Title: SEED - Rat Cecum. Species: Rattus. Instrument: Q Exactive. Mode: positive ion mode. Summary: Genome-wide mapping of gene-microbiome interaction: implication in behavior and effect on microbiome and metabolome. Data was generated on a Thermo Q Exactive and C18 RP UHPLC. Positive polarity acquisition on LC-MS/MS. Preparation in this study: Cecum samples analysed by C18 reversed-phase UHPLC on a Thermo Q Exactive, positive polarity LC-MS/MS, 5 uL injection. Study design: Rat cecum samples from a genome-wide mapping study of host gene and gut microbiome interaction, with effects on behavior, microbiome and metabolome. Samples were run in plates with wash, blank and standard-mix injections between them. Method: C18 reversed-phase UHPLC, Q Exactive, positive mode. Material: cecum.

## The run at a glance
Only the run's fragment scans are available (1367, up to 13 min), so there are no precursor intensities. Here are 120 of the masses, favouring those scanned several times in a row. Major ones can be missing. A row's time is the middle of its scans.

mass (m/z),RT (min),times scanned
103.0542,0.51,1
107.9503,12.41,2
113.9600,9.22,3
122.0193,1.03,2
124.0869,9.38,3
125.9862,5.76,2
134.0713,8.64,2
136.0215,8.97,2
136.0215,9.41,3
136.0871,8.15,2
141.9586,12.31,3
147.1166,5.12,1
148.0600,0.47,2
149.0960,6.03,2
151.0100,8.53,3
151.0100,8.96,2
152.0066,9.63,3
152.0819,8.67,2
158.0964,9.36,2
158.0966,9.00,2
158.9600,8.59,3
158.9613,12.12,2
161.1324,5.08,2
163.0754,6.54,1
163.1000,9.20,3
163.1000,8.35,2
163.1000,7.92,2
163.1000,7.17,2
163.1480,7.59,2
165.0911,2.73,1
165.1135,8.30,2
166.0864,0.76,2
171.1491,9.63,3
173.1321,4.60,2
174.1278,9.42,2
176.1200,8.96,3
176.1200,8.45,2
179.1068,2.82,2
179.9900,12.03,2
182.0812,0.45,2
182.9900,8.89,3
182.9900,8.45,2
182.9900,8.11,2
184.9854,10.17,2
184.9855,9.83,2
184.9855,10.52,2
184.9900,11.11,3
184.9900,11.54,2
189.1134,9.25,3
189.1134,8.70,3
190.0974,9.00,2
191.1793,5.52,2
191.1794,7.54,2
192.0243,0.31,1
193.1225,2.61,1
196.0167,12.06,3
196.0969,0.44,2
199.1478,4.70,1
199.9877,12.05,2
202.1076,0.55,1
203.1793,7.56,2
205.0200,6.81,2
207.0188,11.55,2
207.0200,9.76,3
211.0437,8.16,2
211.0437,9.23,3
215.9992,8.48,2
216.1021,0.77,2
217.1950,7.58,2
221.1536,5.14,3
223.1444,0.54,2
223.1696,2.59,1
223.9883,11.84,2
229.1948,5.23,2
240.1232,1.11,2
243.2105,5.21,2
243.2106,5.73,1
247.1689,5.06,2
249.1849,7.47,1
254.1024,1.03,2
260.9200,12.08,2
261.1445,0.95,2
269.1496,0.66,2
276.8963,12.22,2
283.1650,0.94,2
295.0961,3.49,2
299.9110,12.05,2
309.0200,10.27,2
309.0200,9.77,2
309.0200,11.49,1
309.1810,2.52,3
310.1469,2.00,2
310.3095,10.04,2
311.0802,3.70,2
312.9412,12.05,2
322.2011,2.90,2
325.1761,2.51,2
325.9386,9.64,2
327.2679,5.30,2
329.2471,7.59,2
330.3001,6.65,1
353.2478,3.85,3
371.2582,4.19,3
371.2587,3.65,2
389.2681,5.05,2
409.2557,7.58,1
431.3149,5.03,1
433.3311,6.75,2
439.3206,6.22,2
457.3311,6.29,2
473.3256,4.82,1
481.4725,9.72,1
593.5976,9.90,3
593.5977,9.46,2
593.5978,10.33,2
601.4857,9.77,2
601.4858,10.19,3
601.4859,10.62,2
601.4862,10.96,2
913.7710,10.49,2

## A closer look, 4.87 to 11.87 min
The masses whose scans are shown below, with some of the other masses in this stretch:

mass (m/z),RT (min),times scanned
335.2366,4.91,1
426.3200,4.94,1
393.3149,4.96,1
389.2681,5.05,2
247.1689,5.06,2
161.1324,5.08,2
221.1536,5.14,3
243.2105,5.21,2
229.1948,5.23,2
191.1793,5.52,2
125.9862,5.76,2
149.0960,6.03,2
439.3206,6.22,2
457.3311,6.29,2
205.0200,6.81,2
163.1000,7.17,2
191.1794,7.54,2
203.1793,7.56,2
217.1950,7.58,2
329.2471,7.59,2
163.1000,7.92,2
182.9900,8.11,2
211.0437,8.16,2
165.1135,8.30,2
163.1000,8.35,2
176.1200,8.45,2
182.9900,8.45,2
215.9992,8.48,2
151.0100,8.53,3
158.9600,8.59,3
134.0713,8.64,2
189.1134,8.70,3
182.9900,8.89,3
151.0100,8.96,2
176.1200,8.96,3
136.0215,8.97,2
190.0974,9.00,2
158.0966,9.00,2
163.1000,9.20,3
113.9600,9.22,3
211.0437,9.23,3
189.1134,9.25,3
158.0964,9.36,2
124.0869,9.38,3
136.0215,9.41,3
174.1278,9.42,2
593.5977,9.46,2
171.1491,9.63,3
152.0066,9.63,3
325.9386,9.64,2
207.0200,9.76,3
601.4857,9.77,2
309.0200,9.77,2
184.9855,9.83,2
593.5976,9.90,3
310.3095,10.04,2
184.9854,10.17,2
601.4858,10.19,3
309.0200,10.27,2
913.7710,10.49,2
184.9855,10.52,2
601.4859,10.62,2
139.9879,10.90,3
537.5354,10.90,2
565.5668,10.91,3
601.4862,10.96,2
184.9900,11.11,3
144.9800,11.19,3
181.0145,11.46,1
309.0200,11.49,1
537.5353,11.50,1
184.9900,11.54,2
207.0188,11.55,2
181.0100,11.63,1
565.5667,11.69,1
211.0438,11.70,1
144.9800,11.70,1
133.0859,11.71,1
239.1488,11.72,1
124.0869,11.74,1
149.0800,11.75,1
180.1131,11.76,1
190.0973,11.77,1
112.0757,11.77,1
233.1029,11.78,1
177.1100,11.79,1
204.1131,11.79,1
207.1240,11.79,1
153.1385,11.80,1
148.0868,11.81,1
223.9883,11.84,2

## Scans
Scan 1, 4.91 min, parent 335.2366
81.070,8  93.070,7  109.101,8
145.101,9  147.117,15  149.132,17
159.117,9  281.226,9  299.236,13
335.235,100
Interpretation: Best ion formula, uncertain: C24H31O+. May be an in-source fragment. Estimated probability 0.74.
Peak assignments: m/z 81.070 C6H9+; m/z 93.070 C7H9+; m/z 109.101 C8H13+; m/z 145.101 C11H13+; m/z 147.117 C11H15+; m/z 149.132 C11H17+; m/z 159.117 C12H15+; m/z 281.226 C21H29+ loss of C3H2O; m/z 335.235 C24H31O+ (precursor)

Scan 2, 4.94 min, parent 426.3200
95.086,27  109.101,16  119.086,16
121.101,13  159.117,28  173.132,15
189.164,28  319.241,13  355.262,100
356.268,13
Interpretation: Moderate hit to cholic acid, CC(CCC(=O)O)C1CCC2C3C(O)CC4CC(O)CCC4(C)C3CC(O)C12C; C24H40O5 as [M+NH4]+. The formula is firmer than the structure.
Peak assignments: m/z 95.086 C7H11+; m/z 109.101 C8H13+; m/z 119.086 C9H11+; m/z 121.101 C9H13+; m/z 159.117 C12H15+; m/z 173.132 C13H17+; m/z 189.164 C14H21+; m/z 355.262 C24H35O2+

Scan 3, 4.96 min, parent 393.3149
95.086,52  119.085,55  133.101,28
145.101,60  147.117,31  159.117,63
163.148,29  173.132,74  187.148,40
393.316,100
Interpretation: Ion formula C28H41O+; adduct and structure open. Estimated probability 0.99.
Peak assignments: m/z 95.086 C7H11+; m/z 119.085 C9H11+; m/z 133.101 C10H13+; m/z 145.101 C11H13+; m/z 147.117 C11H15+; m/z 159.117 C12H15+; m/z 163.148 C12H19+; m/z 173.132 C13H17+; m/z 187.148 C14H19+; m/z 393.316 C28H41O+ (precursor)

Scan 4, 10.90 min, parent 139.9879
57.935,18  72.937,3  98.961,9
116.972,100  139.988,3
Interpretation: Likely inorganic or metal-containing ion. Estimated probability 0.80.

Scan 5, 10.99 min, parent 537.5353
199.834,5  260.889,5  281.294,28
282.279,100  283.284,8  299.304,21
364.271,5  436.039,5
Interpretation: Tentatively N-[2-(hexadecanoylamino)ethyl]hexadecanamide, CCCCCCCCCCCCCCCC(=O)NCCNC(=O)CCCCCCCCCCCCCCC or a related isomer (C34H68N2O2, [M+H]+). Estimated probability 0.68.
Peak assignments: m/z 281.294 C18H37N2+; m/z 282.279 C18H36NO+; m/z 299.304 C18H39N2O+

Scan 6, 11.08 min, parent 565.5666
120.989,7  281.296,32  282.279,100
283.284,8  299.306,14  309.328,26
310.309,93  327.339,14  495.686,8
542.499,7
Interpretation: Likely N-[2-(hexadecanoylamino)ethyl]octadecanamide, CCCCCCCCCCCCCCCCCC(=O)NCCNC(=O)CCCCCCCCCCCCCCC or a close isomer (C36H72N2O2, [M+H]+). Estimated probability 0.73. Class: Fatty Acyls.
Peak assignments: m/z 281.296 C18H37N2+; m/z 282.279 C18H36NO+; m/z 299.306 C18H39N2O+; m/z 309.328 C20H41N2+; m/z 310.309 C20H40NO+

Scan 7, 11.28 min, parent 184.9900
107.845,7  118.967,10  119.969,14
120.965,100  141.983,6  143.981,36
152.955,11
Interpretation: Likely inorganic or metal-containing ion. Estimated probability 0.80.

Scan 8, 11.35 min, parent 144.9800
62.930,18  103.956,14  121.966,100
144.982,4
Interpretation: Likely inorganic or metal-containing ion. A better scan would help confirm this. Estimated probability 0.77.

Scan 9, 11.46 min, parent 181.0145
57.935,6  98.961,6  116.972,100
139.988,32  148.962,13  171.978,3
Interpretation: Likely inorganic or metal-containing ion. Estimated probability 0.80.

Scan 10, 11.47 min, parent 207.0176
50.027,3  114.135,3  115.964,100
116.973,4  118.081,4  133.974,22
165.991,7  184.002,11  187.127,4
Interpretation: Likely inorganic or metal-containing ion. Estimated probability 0.80.

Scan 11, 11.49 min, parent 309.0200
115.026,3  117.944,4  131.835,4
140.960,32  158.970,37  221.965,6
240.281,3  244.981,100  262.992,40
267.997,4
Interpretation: Likely inorganic or metal-containing ion. Estimated probability 0.80.

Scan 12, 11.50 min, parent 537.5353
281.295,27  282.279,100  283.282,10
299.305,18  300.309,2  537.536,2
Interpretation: Tentatively N-[2-(hexadecanoylamino)ethyl]hexadecanamide, CCCCCCCCCCCCCCCC(=O)NCCNC(=O)CCCCCCCCCCCCCCC or a related isomer (C34H68N2O2, [M+H]+). Estimated probability 0.68.
Peak assignments: m/z 281.295 C18H37N2+; m/z 282.279 C18H36NO+; m/z 299.305 C18H39N2O+; m/z 537.536 C34H69N2O2+ (precursor)

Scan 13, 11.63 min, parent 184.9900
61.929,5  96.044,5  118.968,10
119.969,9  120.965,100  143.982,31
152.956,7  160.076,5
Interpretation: Likely inorganic or metal-containing ion. Estimated probability 0.80.

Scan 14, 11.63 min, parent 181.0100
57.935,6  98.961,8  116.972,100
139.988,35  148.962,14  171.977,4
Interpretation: Likely inorganic or metal-containing ion. Estimated probability 0.80.

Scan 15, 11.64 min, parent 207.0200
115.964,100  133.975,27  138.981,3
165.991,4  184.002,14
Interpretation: Likely inorganic or metal-containing ion. A better scan would help confirm this. Estimated probability 0.78.

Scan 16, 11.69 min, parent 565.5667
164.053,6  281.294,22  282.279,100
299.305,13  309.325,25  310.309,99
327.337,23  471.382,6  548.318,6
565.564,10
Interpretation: Likely N-[2-(hexadecanoylamino)ethyl]octadecanamide, CCCCCCCCCCCCCCCCCC(=O)NCCNC(=O)CCCCCCCCCCCCCCC or a close isomer (C36H72N2O2, [M+H]+). Estimated probability 0.73. Class: Fatty Acyls.
Peak assignments: m/z 282.279 C18H36NO+; m/z 299.305 C18H39N2O+; m/z 310.309 C20H40NO+; m/z 327.337 C20H43N2O+; m/z 565.564 C36H73N2O2+ (precursor)

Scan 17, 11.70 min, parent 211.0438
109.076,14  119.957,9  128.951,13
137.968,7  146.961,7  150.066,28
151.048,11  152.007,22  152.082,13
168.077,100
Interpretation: Unassigned.

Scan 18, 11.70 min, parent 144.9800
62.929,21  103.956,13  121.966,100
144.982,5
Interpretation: Likely inorganic or metal-containing ion. A better scan would help confirm this. Estimated probability 0.78.

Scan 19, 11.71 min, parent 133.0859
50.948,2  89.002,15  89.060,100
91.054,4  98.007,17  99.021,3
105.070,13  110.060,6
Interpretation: Low-mass fragments fit 89.060 C4H9O2+. Often a marker: 89.060 (polyethylene glycol unit); isomers are possible. Candidate ion formulas, none certain: C6H13O3+ 0.14.

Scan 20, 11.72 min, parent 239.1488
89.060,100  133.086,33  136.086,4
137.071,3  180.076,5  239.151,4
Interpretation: Tentatively pentaethylene glycol, OCCOCCOCCOCCOCCO (C10H22O6, [M+H]+). Estimated probability 0.65.
Candidates for C10H22O6 [M+H]+, with the chance of each: pentaethylene glycol, OCCOCCOCCOCCOCCO 0.65; none of these 0.35
Peak assignments: m/z 89.060 C4H9O2+; m/z 133.086 C6H13O3+; m/z 239.151 C10H23O6+ (precursor)

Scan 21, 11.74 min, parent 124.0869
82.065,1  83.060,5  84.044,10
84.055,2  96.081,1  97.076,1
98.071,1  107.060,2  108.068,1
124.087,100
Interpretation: Ion formula C6H10N3+; adduct and structure open.

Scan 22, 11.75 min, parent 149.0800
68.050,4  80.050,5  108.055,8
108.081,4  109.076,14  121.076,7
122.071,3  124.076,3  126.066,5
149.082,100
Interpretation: Low-mass fragments fit 80.050 C5H6N+, 68.050 C4H6N+.

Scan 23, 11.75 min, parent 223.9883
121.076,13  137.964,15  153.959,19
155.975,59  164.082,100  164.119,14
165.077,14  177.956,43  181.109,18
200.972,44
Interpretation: Likely inorganic or metal-containing ion. Estimated probability 0.80.

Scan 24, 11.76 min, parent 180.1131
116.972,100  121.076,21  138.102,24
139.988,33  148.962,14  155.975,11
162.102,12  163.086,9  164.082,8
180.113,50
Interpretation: Best ion formula, uncertain: C9H14N3O+. A better scan would help confirm this. Much of the strong signal is not assigned to this ion.

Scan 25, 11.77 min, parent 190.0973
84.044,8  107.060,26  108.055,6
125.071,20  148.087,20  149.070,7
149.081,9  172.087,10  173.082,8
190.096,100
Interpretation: Ion C10H12N3O+, likely [M+H]+ of C10H11N3O; structure open. Estimated probability 0.77.
Candidates for C10H11N3O [M+H]+, with the chance of each: Cc1cc(C)n2c(=O)cc(C)nc2n1 (in silico) 0.10; none of these 0.90
Peak assignments: m/z 84.044 C4H6NO+; m/z 107.060 C6H7N2+ loss of C4H5NO; m/z 108.055 C5H6N3+ loss of C5H6O; m/z 125.071 C6H9N2O+ loss of C4H3N; m/z 148.087 C8H10N3+ loss of C2H2O; m/z 149.070 C8H9N2O+ loss of C2H3N; m/z 172.087 C10H10N3+ loss of H2O; m/z 190.096 C10H12N3O+ (precursor)

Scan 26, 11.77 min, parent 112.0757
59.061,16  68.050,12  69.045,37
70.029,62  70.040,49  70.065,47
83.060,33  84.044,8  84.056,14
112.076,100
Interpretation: Ion C6H10NO+, likely [M+H]+ of C6H9NO; structure open.

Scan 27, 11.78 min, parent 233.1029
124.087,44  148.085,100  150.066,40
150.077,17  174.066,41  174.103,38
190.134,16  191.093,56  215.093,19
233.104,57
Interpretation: Precursor loses H2O to 215.093, C2H2O to 191.093.

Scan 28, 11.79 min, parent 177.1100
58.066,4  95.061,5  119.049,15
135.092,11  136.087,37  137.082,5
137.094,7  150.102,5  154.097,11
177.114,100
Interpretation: Low-mass fragments fit 95.061 C5H7N2+, 58.066 C3H8N+.

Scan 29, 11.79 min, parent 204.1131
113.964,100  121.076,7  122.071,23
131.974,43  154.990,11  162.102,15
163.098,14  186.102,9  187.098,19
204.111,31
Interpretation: Best ion formula, uncertain: C11H14N3O+. The call may need more than this one scan.

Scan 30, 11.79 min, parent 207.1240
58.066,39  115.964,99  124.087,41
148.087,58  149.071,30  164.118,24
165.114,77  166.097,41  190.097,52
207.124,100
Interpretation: Elutes with scan 25, and together they fit one molecule, C10H11N3O, as [M+H]+ there and [M+NH4]+ here. So this ion is probably C10H15N4O+.
Peak assignments: m/z 58.066 C3H8N+; m/z 124.087 C6H10N3+ loss of C4H5NO; m/z 148.087 C8H10N3+ loss of C2H5NO; m/z 149.071 C8H9N2O+ loss of C2H6N2; m/z 164.118 C9H14N3+ loss of HNCO; m/z 165.114 C8H13N4+ loss of C2H2O; m/z 166.097 C8H12N3O+ loss of C2H3N; m/z 190.097 C10H12N3O+ loss of NH3; m/z 207.124 C10H15N4O+ (precursor)

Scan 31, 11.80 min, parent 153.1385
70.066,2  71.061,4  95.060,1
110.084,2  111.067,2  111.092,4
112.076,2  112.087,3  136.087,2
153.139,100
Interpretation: Best ion formula, uncertain: C9H17N2+. Estimated probability 0.90.
Peak assignments: m/z 70.066 C4H8N+ loss of C5H9N; m/z 71.061 C3H7N2+ loss of C6H10; m/z 95.060 C5H7N2+ loss of C4H10; m/z 111.092 C6H11N2+ loss of C3H6; m/z 153.139 C9H17N2+ (precursor)

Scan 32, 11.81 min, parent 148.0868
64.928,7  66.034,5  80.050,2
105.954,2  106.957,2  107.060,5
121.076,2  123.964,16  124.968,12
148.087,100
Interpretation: Ion C8H10N3+, likely [M+H]+ of C8H9N3; structure open.

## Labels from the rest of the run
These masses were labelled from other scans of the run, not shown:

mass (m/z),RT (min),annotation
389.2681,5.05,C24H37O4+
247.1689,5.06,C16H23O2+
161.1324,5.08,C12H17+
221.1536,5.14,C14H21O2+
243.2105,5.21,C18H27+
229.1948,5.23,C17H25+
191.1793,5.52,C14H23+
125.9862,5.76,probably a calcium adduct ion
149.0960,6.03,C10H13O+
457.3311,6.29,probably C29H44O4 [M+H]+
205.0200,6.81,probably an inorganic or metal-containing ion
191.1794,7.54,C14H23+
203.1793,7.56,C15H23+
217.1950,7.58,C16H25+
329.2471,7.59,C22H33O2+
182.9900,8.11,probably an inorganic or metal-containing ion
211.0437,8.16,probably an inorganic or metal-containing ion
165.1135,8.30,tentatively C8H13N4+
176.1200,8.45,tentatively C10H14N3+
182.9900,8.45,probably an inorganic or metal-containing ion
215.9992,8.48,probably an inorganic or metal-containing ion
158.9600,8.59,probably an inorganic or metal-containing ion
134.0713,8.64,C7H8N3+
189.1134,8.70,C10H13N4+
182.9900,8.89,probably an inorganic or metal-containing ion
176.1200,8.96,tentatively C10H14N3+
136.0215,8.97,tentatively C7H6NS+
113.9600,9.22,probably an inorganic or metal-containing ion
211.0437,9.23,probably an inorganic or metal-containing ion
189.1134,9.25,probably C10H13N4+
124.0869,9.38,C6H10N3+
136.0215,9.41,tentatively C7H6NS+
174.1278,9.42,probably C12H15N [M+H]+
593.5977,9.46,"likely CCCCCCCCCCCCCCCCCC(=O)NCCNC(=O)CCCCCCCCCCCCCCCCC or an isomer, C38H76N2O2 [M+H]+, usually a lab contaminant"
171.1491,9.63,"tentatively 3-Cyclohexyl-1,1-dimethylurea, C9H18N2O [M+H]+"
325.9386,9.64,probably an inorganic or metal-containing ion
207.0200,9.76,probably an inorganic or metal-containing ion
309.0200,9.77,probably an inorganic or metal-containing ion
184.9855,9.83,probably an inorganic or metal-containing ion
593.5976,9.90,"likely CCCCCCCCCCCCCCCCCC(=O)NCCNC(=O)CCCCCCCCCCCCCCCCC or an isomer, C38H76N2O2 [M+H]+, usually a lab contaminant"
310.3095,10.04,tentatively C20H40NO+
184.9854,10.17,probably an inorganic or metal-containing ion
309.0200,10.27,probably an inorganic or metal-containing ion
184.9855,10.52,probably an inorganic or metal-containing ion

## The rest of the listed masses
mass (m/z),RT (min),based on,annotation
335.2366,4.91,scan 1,tentatively C24H31O+
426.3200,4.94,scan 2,"tentatively cholic acid or an isomer, C24H40O5 [M+NH4]+"
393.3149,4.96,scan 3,C28H41O+
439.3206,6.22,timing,probably [M+H-H2O]+ of the molecule that gives 457.3311 (C29H44O4)
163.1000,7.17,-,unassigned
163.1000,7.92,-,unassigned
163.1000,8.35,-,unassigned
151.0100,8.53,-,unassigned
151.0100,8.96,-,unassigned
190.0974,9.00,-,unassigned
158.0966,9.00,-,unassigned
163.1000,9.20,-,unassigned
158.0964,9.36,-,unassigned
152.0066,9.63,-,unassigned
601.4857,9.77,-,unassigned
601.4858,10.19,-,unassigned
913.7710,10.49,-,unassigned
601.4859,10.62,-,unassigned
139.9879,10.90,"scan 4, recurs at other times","probably an inorganic or metal-containing ion (perhaps background, or a peak's tail)"
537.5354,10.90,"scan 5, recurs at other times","tentatively N-[2-(hexadecanoylamino)ethyl]hexadecanamide or an isomer, C34H68N2O2 [M+H]+, usually a lab contaminant (perhaps background, or a peak's tail)"
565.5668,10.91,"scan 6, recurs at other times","likely N-[2-(hexadecanoylamino)ethyl]octadecanamide or an isomer, C36H72N2O2 [M+H]+, usually a lab contaminant (perhaps background, or a peak's tail)"
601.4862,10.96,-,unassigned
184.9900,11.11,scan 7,probably an inorganic or metal-containing ion
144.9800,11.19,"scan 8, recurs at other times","probably an inorganic or metal-containing ion (perhaps background, or a peak's tail)"
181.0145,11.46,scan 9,probably an inorganic or metal-containing ion
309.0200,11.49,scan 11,probably an inorganic or metal-containing ion
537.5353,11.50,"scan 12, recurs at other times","tentatively N-[2-(hexadecanoylamino)ethyl]hexadecanamide or an isomer, C34H68N2O2 [M+H]+, usually a lab contaminant (perhaps background, or a peak's tail)"
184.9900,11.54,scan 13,probably an inorganic or metal-containing ion
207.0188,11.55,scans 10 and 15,probably an inorganic or metal-containing ion
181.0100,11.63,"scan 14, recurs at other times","probably an inorganic or metal-containing ion (perhaps background, or a peak's tail)"
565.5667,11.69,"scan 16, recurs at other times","likely N-[2-(hexadecanoylamino)ethyl]octadecanamide or an isomer, C36H72N2O2 [M+H]+, usually a lab contaminant (perhaps background, or a peak's tail)"
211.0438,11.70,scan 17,unassigned
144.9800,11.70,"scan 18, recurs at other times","probably an inorganic or metal-containing ion (perhaps background, or a peak's tail)"
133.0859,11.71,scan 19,unassigned
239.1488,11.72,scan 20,"tentatively pentaethylene glycol, C10H22O6 [M+H]+, usually a lab contaminant"
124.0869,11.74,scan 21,probably C6H10N3+
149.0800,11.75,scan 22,unassigned
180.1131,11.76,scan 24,tentatively C9H14N3O+ (the spectrum may be mixed)
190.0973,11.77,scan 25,probably C10H11N3O [M+H]+
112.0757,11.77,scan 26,probably C6H9NO [M+H]+
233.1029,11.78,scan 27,unassigned
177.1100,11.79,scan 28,unassigned
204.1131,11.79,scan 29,tentatively C11H14N3O+
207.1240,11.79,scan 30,C10H15N4O+
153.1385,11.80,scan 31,tentatively C9H17N2+
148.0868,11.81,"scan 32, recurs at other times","probably C8H9N3 [M+H]+ (perhaps background, or a peak's tail)"
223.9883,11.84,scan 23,probably an inorganic or metal-containing ion

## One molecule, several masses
- At 6.29 min, 2 masses probably come from one molecule, C29H44O4: 457.3311 [M+H]+ and 439.3206 [M+H-H2O]+.